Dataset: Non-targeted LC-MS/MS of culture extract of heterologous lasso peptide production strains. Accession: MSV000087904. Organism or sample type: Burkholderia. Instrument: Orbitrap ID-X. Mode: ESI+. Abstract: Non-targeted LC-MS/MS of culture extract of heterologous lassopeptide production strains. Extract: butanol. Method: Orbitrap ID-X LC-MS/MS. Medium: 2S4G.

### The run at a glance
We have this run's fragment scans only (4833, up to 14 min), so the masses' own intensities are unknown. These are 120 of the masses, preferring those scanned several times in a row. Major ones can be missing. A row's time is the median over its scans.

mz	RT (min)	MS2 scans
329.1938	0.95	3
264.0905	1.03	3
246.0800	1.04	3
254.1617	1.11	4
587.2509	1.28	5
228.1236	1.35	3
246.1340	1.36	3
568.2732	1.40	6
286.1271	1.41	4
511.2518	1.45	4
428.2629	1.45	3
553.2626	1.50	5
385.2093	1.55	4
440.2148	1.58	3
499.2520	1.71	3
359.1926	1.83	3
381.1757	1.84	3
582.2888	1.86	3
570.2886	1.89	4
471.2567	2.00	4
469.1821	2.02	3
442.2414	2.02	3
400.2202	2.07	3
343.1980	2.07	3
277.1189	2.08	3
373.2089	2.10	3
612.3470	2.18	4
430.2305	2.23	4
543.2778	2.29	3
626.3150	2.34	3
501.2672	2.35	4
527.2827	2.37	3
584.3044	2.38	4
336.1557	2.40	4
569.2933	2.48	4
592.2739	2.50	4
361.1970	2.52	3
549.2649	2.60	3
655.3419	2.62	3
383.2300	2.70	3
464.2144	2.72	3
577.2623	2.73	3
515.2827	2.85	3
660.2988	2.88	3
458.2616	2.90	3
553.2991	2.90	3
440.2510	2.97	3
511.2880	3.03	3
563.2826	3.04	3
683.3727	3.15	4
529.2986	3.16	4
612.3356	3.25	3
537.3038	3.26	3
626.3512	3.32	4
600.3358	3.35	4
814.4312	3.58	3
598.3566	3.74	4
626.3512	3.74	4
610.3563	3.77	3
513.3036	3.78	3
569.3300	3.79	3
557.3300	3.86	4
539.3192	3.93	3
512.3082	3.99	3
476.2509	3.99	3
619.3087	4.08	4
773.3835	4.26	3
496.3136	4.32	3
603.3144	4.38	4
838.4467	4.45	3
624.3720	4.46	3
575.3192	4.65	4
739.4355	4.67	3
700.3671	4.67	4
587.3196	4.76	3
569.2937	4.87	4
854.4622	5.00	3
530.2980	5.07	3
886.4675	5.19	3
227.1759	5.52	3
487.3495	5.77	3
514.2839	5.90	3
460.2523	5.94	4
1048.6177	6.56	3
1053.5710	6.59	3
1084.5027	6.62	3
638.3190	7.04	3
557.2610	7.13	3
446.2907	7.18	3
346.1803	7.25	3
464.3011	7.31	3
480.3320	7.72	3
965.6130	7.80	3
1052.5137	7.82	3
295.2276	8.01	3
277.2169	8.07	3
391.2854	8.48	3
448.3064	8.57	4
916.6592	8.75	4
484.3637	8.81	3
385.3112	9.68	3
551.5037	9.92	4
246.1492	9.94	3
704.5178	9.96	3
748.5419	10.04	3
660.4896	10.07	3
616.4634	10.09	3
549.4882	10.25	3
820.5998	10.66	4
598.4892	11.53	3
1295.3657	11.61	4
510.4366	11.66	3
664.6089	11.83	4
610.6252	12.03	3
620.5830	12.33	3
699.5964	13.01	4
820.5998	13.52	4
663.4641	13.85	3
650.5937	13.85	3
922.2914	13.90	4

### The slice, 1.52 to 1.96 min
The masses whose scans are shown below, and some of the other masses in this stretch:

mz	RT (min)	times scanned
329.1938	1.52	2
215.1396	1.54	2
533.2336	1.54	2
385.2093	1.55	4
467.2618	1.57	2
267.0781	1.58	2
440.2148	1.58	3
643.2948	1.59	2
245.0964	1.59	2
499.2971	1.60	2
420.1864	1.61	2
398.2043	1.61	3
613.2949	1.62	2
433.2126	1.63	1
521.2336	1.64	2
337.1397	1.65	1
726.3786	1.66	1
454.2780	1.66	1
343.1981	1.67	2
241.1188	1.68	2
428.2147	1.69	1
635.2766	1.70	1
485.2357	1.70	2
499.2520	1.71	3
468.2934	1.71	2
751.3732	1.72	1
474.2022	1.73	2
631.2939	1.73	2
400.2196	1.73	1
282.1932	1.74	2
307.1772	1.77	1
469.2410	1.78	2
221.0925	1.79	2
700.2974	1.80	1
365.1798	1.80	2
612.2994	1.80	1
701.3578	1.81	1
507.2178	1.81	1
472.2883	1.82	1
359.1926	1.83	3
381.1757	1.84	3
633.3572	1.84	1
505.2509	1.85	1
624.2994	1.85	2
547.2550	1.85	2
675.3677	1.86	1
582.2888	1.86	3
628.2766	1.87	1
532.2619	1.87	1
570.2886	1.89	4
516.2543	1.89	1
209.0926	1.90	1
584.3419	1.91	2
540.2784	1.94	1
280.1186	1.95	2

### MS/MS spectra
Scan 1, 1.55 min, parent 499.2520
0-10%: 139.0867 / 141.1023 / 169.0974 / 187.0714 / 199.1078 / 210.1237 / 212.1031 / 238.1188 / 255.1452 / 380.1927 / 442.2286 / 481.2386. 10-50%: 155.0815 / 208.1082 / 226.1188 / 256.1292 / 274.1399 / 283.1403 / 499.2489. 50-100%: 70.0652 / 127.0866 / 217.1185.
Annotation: C21H35N6O8+; most likely C21H34N6O8 as [M+H]+. No structure assigned. (p = 0.99). Class: Polypeptides.
Possible structures for C21H34N6O8 [M+H]+ (probability): CC(NC(=O)C1CCCN1C(=O)CN)C(=O)NCC(=O)N1CCCC1C(=O)NC(C(=O)O)C(C)O (in silico), p=0.11; something else, p=0.89
Assigned peaks: 499.2489 = C21H35N6O8+ precursor; 380.1927 = C17H26N5O5+; 283.1403 = C12H19N4O4+; 274.1399 = C11H20N3O5+; 256.1292 = C11H18N3O4+; 255.1452 = C11H19N4O3+; 238.1188 = C11H16N3O3+; 226.1188 = C10H16N3O3+; 217.1185 = C9H17N2O4+; 212.1031 = C9H14N3O3+; 208.1082 = C10H14N3O2+; 199.1078 = C9H15N2O3+; 155.0815 = C7H11N2O2+; 127.0866 = C6H11N2O+; 70.0652 = C4H8N+

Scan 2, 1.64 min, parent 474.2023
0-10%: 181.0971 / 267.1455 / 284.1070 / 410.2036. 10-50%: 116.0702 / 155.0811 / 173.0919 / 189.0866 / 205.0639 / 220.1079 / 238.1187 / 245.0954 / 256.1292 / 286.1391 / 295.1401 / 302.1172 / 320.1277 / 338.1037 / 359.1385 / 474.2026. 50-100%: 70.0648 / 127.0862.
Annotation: C19H32N5O7S+; most likely C19H31N5O7S as [M+H]+. No structure assigned. (p = 0.93).
Possible structures for C19H31N5O7S [M+H]+ (probability): CS(=O)CCC(NC(=O)C1CCCN1C(=O)CN)C(=O)NCC(=O)N1CCCC1C(=O)O (in silico), p=0.15; something else, p=0.85
Assigned peaks: 474.2026 = C19H32N5O7S+ precursor; 410.2036 = C18H28N5O6+; 359.1385 = C14H23N4O5S+; 338.1037 = C14H18N4O4S+•; 320.1277 = C12H22N3O5S+; 302.1172 = C12H20N3O4S+; 295.1401 = C13H19N4O4+; 286.1391 = C12H20N3O5+; 284.1070 = C12H18N3O3S+; 267.1455 = C12H19N4O3+; 256.1292 = C11H18N3O4+; 238.1187 = C11H16N3O3+; 220.1079 = C11H14N3O2+; 205.0639 = C7H13N2O3S+; 189.0866 = C7H13N2O4+; 181.0971 = C9H13N2O2+; 173.0919 = C7H13N2O3+; 155.0811 = C7H11N2O2+; 127.0862 = C6H11N2O+; 116.0702 = C5H10NO2+; 70.0648 = C4H8N+

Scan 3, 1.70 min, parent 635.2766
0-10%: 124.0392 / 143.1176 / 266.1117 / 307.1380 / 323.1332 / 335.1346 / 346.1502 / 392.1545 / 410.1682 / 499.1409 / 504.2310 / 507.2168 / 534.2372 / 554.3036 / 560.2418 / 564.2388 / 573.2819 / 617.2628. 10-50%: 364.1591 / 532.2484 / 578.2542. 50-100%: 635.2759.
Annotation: C25H40N8NaO10+; most likely C25H40N8O10 as [M+Na]+. No structure assigned. Another ion of the same compound would help confirm this. (p = 0.79).
Assigned peaks: 635.2759 = C25H40N8NaO10+ precursor; 578.2542 = C23H37N7NaO9+; 564.2388 = C22H35N7NaO9+; 534.2372 = C17H35N8NaO10+•; 532.2484 = C22H35N7NaO7+; 143.1176 = C7H15N2O+; 124.0392 = C6H6NO2+

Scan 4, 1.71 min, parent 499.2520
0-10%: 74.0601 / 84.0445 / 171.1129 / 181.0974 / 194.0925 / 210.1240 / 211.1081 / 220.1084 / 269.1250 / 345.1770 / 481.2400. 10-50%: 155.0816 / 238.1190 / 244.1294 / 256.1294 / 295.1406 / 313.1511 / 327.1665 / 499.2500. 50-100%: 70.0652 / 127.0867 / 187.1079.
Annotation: C21H35N6O8+; most likely C21H34N6O8 as [M+H]+. No structure assigned. (p = 0.99). Class: Polypeptides.
Possible structures for C21H34N6O8 [M+H]+ (probability): CC(NC(=O)C1CCCN1C(=O)CNC(=O)C(NC(=O)C1CCCN1C(=O)CN)C(C)O)C(=O)O (in silico), p=0.18; something else, p=0.82
Assigned peaks: 499.2500 = C21H35N6O8+ precursor; 327.1665 = C14H23N4O5+; 313.1511 = C13H21N4O5+; 295.1406 = C13H19N4O4+; 269.1250 = C11H17N4O4+; 256.1294 = C11H18N3O4+; 244.1294 = C10H18N3O4+; 238.1190 = C11H16N3O3+; 220.1084 = C11H14N3O2+; 211.1081 = C10H15N2O3+; 210.1240 = C10H16N3O2+; 194.0925 = C9H12N3O2+; 187.1079 = C8H15N2O3+; 155.0816 = C7H11N2O2+; 127.0867 = C6H11N2O+; 84.0445 = C4H6NO+; 70.0652 = C4H8N+

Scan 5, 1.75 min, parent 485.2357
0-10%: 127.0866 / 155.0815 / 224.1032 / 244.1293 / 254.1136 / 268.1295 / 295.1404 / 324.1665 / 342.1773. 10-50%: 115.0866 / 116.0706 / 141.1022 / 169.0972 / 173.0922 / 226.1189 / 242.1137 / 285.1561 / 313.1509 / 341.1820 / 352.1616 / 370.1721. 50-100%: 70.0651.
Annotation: C20H33N6O8+; most likely C20H32N6O8 as [M+H]+. No structure assigned. (p = 0.91).
Assigned peaks: 370.1721 = C15H24N5O6+; 352.1616 = C15H22N5O5+; 341.1820 = C15H25N4O5+; 313.1509 = C13H21N4O5+; 295.1404 = C13H19N4O4+; 285.1561 = C12H21N4O4+; 254.1136 = C11H16N3O4+; 242.1137 = C10H16N3O4+; 226.1189 = C10H16N3O3+; 224.1032 = C10H14N3O3+; 173.0922 = C7H13N2O3+; 169.0972 = C8H13N2O2+; 155.0815 = C7H11N2O2+; 141.1022 = C7H13N2O+; 127.0866 = C6H11N2O+; 116.0706 = C5H10NO2+; 115.0866 = C5H11N2O+; 70.0651 = C4H8N+

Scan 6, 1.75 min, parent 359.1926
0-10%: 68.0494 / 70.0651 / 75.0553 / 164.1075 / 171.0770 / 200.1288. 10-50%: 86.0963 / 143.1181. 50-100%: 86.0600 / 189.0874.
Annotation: C15H27N4O6+; most likely C15H26N4O6 as [M+H]+. No structure assigned. (p = 1.00). Class: Carboxylic acids and derivatives.
Possible structures for C15H26N4O6 [M+H]+ (probability): CC(C)CC(NC(=O)CN)C(=O)N1CC(O)CC1C(=O)NCC(=O)O (in silico), p=0.10; CCC(C)C(NC(=O)CN)C(=O)N1CC(O)CC1C(=O)NCC(=O)O (in silico), p=0.04; something else, p=0.86
Assigned peaks: 189.0874 = C7H13N2O4+; 143.1181 = C7H15N2O+; 86.0963 = C5H12N+; 86.0600 = C4H8NO+; 68.0494 = C4H6N+

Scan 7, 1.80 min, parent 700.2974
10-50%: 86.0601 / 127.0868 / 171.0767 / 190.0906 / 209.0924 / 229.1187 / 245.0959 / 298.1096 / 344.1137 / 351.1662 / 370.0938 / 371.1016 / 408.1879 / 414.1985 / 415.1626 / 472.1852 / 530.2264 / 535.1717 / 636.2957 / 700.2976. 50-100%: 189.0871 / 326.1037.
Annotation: Small ions: 171.0767 C7H11N2O3+, 127.0868 C6H11N2O+, 86.0601 C4H8NO+.

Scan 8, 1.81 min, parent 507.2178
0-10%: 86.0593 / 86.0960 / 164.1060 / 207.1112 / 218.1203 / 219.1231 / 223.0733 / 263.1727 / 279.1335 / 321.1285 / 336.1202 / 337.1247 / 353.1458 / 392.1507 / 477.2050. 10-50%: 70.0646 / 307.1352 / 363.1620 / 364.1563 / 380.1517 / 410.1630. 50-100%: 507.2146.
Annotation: Small ions: 86.0960 C5H12N+, 70.0646 C4H8N+. Commonly read as 70.0646 (proline immonium), though other structures fit.

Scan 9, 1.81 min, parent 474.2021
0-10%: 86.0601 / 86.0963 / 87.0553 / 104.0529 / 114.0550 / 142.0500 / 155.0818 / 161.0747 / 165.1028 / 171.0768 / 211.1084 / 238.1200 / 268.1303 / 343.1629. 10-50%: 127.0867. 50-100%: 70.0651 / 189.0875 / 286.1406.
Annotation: C19H32N5O7S+; most likely C19H31N5O7S as [M+H]+. No structure assigned. This scan alone may not settle the call. (p = 0.86).
Possible structures for C19H31N5O7S [M+H]+ (probability): CS(=O)CCC(NC(=O)C1CCCN1C(=O)CN)C(=O)NCC(=O)N1CCCC1C(=O)O (in silico), p=0.12; something else, p=0.88
Assigned peaks: 286.1406 = C12H20N3O5+; 189.0875 = C7H13N2O4+; 155.0818 = C7H11N2O2+; 127.0867 = C6H11N2O+; 86.0601 = C4H8NO+; 70.0651 = C4H8N+

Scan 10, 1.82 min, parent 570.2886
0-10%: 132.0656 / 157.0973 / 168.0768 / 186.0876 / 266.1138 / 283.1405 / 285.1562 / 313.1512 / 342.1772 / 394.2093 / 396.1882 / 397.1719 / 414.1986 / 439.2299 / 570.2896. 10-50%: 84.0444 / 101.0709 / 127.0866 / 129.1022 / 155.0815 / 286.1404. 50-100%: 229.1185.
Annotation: C24H40N7O9+; most likely C24H39N7O9 as [M+H]+. No structure assigned. (p = 0.99). Class: Polypeptides.
Assigned peaks: 570.2896 = C24H40N7O9+ precursor; 414.1986 = C17H28N5O7+; 396.1882 = C17H26N5O6+; 285.1562 = C12H21N4O4+; 266.1138 = C12H16N3O4+; 229.1185 = C10H17N2O4+; 157.0973 = C7H13N2O2+; 155.0815 = C7H11N2O2+; 132.0656 = C5H10NO3+; 129.1022 = C6H13N2O+; 127.0866 = C6H11N2O+; 101.0709 = C4H9N2O+; 84.0444 = C4H6NO+

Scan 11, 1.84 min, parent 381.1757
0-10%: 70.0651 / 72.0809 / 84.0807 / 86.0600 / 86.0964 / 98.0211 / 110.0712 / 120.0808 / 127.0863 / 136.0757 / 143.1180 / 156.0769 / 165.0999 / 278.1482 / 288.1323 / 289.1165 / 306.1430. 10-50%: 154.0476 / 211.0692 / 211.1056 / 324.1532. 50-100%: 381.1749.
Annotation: Appears at about the same time as scan 6, and together they fit one molecule, C15H26N4O6, as [M+H]+ there and [M+Na]+ here. That would make the ion C15H26N4NaO6+.
Assigned peaks: 381.1749 = C15H26N4NaO6+ precursor; 324.1532 = C13H23N3NaO5+; 306.1430 = C13H21N3NaO4+; 289.1165 = C13H18N2NaO4+; 288.1323 = C13H19N3NaO3+; 211.1056 = C8H16N2NaO3+; 211.0692 = C7H12N2NaO4+; 165.0999 = C7H14N2NaO+; 156.0769 = C6H10N3O2+; 154.0476 = C5H9NNaO3+; 143.1180 = C7H15N2O+; 136.0757 = C8H10NO+; 120.0808 = C8H10N+; 110.0712 = C5H8N3+; 98.0211 = C2H5NNaO2+; 86.0964 = C5H12N+; 86.0600 = C4H8NO+; 84.0807 = C5H10N+; 70.0651 = C4H8N+

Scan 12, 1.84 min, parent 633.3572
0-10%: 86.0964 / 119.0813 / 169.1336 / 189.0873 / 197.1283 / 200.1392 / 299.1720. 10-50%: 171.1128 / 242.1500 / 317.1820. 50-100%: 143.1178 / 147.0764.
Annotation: C26H49N8O10+; most likely C13H24N4O5 as [2M+H]+. No structure assigned. Another ion of the same compound would help confirm this. (p = 0.86).
Assigned peaks: 317.1820 = C13H25N4O5+; 242.1500 = C11H20N3O3+; 171.1128 = C8H15N2O2+; 147.0764 = C5H11N2O3+; 143.1178 = C7H15N2O+; 86.0964 = C5H12N+

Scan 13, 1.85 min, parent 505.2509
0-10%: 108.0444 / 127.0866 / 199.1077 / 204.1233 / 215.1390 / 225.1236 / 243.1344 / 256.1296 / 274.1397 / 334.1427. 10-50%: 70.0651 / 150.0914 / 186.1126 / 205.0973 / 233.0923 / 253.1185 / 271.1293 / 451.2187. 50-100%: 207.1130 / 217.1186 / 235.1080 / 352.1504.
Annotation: Formula candidates: C21H37N4O10+ 0.24. Mass differences fit 3 H2O to 451.2187. Small ions: 150.0914 C9H12NO+, 70.0651 C4H8N+. Commonly read as 70.0651 (proline immonium), though other structures fit.

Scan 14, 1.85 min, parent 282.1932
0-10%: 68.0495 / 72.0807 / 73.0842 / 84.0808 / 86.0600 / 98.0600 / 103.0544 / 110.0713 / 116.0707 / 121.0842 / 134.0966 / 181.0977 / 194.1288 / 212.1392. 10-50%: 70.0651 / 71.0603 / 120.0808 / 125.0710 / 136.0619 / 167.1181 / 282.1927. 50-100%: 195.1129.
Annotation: Formula candidates: C13H24N5O2+ 0.37. Small ions: 167.1181 C9H15N2O+, 136.0619 C5H6N5+, 125.0710 C6H9N2O+, 120.0808 C8H10N+, 72.0807 C4H10N+, 71.0603 C3H7N2+, 70.0651 C4H8N+. Commonly read as 136.0619 (protonated adenine), 120.0808 (phenylalanine immonium), 70.0651 (proline immonium), though other structures fit.

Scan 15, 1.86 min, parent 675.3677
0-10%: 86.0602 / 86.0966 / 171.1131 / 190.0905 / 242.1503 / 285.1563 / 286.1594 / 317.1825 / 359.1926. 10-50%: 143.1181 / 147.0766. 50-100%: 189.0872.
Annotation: Small ions: 171.1131 C8H15N2O2+, 147.0766 C5H11N2O3+, 143.1181 C7H15N2O+, 86.0602 C4H8NO+.

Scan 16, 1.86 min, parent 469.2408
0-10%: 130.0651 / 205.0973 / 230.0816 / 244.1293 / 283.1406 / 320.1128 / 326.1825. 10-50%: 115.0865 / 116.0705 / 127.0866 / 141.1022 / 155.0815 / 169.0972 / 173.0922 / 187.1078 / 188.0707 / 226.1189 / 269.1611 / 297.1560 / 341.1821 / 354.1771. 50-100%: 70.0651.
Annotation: C20H33N6O7+; most likely C20H32N6O7 as [M+H]+. No structure assigned. This scan alone may not settle the call. (p = 0.91).
Assigned peaks: 354.1771 = C15H24N5O5+; 341.1821 = C15H25N4O5+; 326.1825 = C14H24N5O4+; 320.1128 = C16H18NO6+; 297.1560 = C13H21N4O4+; 283.1406 = C12H19N4O4+; 269.1611 = C12H21N4O3+; 244.1293 = C10H18N3O4+; 230.0816 = C13H12NO3+; 226.1189 = C10H16N3O3+; 205.0973 = C11H13N2O2+; 188.0707 = C11H10NO2+; 187.1078 = C8H15N2O3+; 173.0922 = C7H13N2O3+; 169.0972 = C8H13N2O2+; 155.0815 = C7H11N2O2+; 141.1022 = C7H13N2O+; 130.0651 = C9H8N+; 127.0866 = C6H11N2O+; 116.0705 = C5H10NO2+; 115.0865 = C5H11N2O+; 70.0651 = C4H8N+

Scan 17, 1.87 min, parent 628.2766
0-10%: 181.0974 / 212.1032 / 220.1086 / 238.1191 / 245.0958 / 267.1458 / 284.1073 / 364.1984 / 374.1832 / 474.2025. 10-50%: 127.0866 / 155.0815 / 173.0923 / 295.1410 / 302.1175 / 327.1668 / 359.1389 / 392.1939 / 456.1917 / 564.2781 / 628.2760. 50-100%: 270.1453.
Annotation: Small ions: 173.0923 C7H13N2O3+, 155.0815 C7H11N2O2+, 127.0866 C6H11N2O+.

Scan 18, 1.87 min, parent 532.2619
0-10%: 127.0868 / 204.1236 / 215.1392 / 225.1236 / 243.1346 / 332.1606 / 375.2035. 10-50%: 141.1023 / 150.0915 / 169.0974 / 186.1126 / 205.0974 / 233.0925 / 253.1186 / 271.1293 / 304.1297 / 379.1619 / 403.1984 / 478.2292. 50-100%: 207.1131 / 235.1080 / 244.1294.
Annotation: Best ion formula, uncertain: C22H38N5O10+. (p = 0.75).
Assigned peaks: 478.2292 = C22H32N5O7+; 403.1984 = C20H27N4O5+; 379.1619 = C19H25NO7+•; 375.2035 = C19H27N4O4+; 304.1297 = C17H20O5+•; 271.1293 = C12H19N2O5+; 253.1186 = C12H17N2O4+; 244.1294 = C10H18N3O4+; 243.1346 = C11H19N2O4+; 235.1080 = C12H15N2O3+; 233.0925 = C12H13N2O3+; 225.1236 = C11H17N2O3+; 215.1392 = C10H19N2O3+; 207.1131 = C11H15N2O2+; 205.0974 = C11H13N2O2+; 186.1126 = C9H16NO3+; 169.0974 = C8H13N2O2+; 150.0915 = C9H12NO+; 141.1023 = C7H13N2O+; 127.0868 = C6H11N2O+

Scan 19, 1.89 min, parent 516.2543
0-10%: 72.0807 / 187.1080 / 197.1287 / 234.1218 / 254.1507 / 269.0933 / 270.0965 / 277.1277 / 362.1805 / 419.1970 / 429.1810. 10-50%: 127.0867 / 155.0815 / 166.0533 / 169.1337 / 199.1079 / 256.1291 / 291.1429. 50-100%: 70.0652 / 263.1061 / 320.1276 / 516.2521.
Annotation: C22H35N7NaO6+; most likely C22H35N7O6 as [M+Na]+. No structure assigned. Another ion of the same compound would help confirm this. (p = 0.93).
Assigned peaks: 516.2521 = C22H35N7NaO6+ precursor; 362.1805 = C15H25N5NaO4+; 291.1429 = C12H20N4NaO3+; 277.1277 = C11H18N4NaO3+; 234.1218 = C10H17N3NaO2+; 199.1079 = C9H15N2O3+; 197.1287 = C10H17N2O2+; 187.1080 = C8H15N2O3+; 169.1337 = C9H17N2O+; 166.0533 = C11H6N2+•; 155.0815 = C7H11N2O2+; 127.0867 = C6H11N2O+; 72.0807 = C4H10N+; 70.0652 = C4H8N+

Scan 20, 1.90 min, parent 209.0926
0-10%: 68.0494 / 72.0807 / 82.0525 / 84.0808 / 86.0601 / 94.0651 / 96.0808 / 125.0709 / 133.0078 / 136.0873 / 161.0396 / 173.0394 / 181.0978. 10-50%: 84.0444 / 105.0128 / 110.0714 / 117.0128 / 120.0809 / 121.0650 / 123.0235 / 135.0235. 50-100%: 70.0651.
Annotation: Best ion formula, uncertain: C10H13N2O3+. (p = 0.80).
Assigned peaks: 181.0978 = C9H13N2O2+; 125.0709 = C6H9N2O+; 121.0650 = C8H9O+; 120.0809 = C8H10N+; 94.0651 = C6H8N+; 86.0601 = C4H8NO+; 84.0808 = C5H10N+; 84.0444 = C4H6NO+; 72.0807 = C4H10N+; 70.0651 = C4H8N+; 68.0494 = C4H6N+

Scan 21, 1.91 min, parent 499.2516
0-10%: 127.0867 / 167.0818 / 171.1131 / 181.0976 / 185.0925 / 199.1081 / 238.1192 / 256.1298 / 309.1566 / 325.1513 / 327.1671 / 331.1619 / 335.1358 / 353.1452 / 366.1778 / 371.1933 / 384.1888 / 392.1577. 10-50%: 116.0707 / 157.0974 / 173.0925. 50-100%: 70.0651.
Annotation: C21H35N6O8+; most likely C21H34N6O8 as [M+H]+. No structure assigned. This scan alone may not settle the call. (p = 0.80).
Possible structures for C21H34N6O8 [M+H]+ (probability): CC(NC(=O)C1CCCN1C(=O)CNC(=O)C(NC(=O)C1CCCN1C(=O)CN)C(C)O)C(=O)O (in silico), p=0.13; something else, p=0.87
Assigned peaks: 384.1888 = C16H26N5O6+; 371.1933 = C16H27N4O6+; 366.1778 = C16H24N5O5+; 353.1452 = C15H21N4O6+; 335.1358 = C15H19N4O5+; 331.1619 = C13H23N4O6+; 327.1671 = C14H23N4O5+; 325.1513 = C14H21N4O5+; 309.1566 = C14H21N4O4+; 256.1298 = C11H18N3O4+; 238.1192 = C11H16N3O3+; 199.1081 = C9H15N2O3+; 185.0925 = C8H13N2O3+; 181.0976 = C9H13N2O2+; 173.0925 = C7H13N2O3+; 171.1131 = C8H15N2O2+; 167.0818 = C8H11N2O2+; 157.0974 = C7H13N2O2+; 127.0867 = C6H11N2O+; 116.0707 = C5H10NO2+; 70.0651 = C4H8N+

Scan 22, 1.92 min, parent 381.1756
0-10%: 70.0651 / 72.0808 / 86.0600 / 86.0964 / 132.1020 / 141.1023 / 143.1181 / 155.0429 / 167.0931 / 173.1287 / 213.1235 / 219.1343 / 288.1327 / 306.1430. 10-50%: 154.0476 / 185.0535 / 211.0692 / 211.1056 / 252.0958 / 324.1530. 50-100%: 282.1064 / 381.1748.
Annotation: Elutes with scan 6, and together they fit one molecule, C15H26N4O6, as [M+H]+ there and [M+Na]+ here. That would make the ion C15H26N4NaO6+.
Assigned peaks: 381.1748 = C15H26N4NaO6+ precursor; 324.1530 = C13H23N3NaO5+; 306.1430 = C13H21N3NaO4+; 288.1327 = C13H19N3NaO3+; 282.1064 = C10H17N3NaO5+; 252.0958 = C9H15N3NaO4+; 219.1343 = C9H19N2O4+; 213.1235 = C10H17N2O3+; 211.1056 = C8H16N2NaO3+; 211.0692 = C7H12N2NaO4+; 185.0535 = C5H10N2NaO4+; 173.1287 = C8H17N2O2+; 167.0931 = C7H11N4O+; 155.0429 = C4H8N2NaO3+; 154.0476 = C5H9NNaO3+; 143.1181 = C7H15N2O+; 141.1023 = C7H13N2O+; 132.1020 = C6H14NO2+; 86.0964 = C5H12N+; 86.0600 = C4H8NO+; 72.0808 = C4H10N+; 70.0651 = C4H8N+

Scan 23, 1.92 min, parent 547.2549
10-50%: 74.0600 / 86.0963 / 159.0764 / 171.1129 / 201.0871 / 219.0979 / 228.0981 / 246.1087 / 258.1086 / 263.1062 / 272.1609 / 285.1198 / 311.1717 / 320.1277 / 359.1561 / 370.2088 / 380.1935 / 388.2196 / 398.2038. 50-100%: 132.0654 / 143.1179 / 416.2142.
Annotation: Small ions: 171.1129 C8H15N2O2+, 159.0764 C6H11N2O3+, 143.1179 C7H15N2O+, 132.0654 C5H10NO3+, 86.0963 C5H12N+, 74.0600 C3H8NO+.

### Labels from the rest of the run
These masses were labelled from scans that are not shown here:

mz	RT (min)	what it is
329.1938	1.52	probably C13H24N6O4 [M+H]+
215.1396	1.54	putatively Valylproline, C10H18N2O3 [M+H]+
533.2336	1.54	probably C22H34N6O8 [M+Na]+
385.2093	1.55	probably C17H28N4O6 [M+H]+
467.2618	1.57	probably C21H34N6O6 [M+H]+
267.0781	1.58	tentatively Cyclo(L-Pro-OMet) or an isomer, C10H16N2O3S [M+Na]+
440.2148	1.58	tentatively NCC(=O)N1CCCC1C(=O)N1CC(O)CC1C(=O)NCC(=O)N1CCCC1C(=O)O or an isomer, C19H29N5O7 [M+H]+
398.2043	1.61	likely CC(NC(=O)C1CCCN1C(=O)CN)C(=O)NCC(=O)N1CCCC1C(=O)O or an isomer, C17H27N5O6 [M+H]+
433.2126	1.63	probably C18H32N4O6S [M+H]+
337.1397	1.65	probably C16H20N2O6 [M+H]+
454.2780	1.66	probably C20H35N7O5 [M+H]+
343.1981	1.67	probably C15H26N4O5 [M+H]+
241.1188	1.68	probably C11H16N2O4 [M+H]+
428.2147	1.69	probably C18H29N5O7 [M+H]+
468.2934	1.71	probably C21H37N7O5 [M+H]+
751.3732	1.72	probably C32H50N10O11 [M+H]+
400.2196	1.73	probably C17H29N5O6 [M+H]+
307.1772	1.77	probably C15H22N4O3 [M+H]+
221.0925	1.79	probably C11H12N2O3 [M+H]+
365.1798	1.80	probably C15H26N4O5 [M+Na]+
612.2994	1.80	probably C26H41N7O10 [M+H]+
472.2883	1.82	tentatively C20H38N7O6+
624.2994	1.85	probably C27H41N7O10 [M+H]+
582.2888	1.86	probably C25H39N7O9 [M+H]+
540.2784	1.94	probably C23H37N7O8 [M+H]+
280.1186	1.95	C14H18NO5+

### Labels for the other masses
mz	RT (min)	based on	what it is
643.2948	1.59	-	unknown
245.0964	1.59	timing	probably [M+H]+ of the molecule that gives 267.0781 (tentatively Cyclo(L-Pro-OMet) or an isomer)
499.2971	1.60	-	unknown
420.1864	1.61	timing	probably [M+Na]+ of the molecule that gives 398.2043 (C17H27N5O6)
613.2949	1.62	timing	probably [M+H]+ of the molecule that gives 635.2766 (C25H40N8O10)
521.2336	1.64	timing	probably [M+Na]+ of the molecule that gives 499.2520 (C21H34N6O8)
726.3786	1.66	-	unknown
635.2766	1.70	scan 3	probably C25H40N8O10 [M+Na]+
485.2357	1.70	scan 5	probably C20H32N6O8 [M+H]+
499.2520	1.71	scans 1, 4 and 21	probably C21H34N6O8 [M+H]+
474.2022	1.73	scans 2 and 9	probably C19H31N5O7S [M+H]+
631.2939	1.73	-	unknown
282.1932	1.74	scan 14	unknown
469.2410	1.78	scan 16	probably C20H32N6O7 [M+H]+
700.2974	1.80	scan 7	unknown
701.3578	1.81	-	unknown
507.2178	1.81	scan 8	unknown
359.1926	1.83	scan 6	probably C15H26N4O6 [M+H]+
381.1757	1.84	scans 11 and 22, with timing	probably [M+Na]+ of the molecule that gives 359.1926 (C15H26N4O6)
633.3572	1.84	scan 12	probably C13H24N4O5 [2M+H]+
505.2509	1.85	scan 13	unknown
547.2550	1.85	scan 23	unknown
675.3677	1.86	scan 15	unknown
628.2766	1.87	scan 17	unknown
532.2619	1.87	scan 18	tentatively C22H38N5O10+
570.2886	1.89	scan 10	probably C24H39N7O9 [M+H]+
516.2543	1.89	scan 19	probably C22H35N7O6 [M+Na]+
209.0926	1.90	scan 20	tentatively C10H13N2O3+
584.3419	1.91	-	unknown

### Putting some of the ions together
- At 1.58 min, 2 masses probably come from one molecule, tentatively Cyclo(L-Pro-OMet) or an isomer (C10H16N2O3S): 267.0781 [M+Na]+ and 245.0964 [M+H]+.
- At 1.61 min, 2 masses probably come from one molecule, likely CC(NC(=O)C1CCCN1C(=O)CN)C(=O)NCC(=O)N1CCCC1C(=O)O or an isomer (C17H27N5O6): 398.2043 [M+H]+ and 420.1864 [M+Na]+.
- At 1.70 min, 2 masses probably come from one molecule, C25H40N8O10: 635.2766 [M+Na]+ and 613.2949 [M+H]+.
- At 1.71 min, 2 masses probably come from one molecule, C21H34N6O8: 499.2520 [M+H]+ and 521.2336 [M+Na]+.
- At 1.83 min, 2 masses probably come from one molecule, C15H26N4O6: 359.1926 [M+H]+ and 381.1757 [M+Na]+.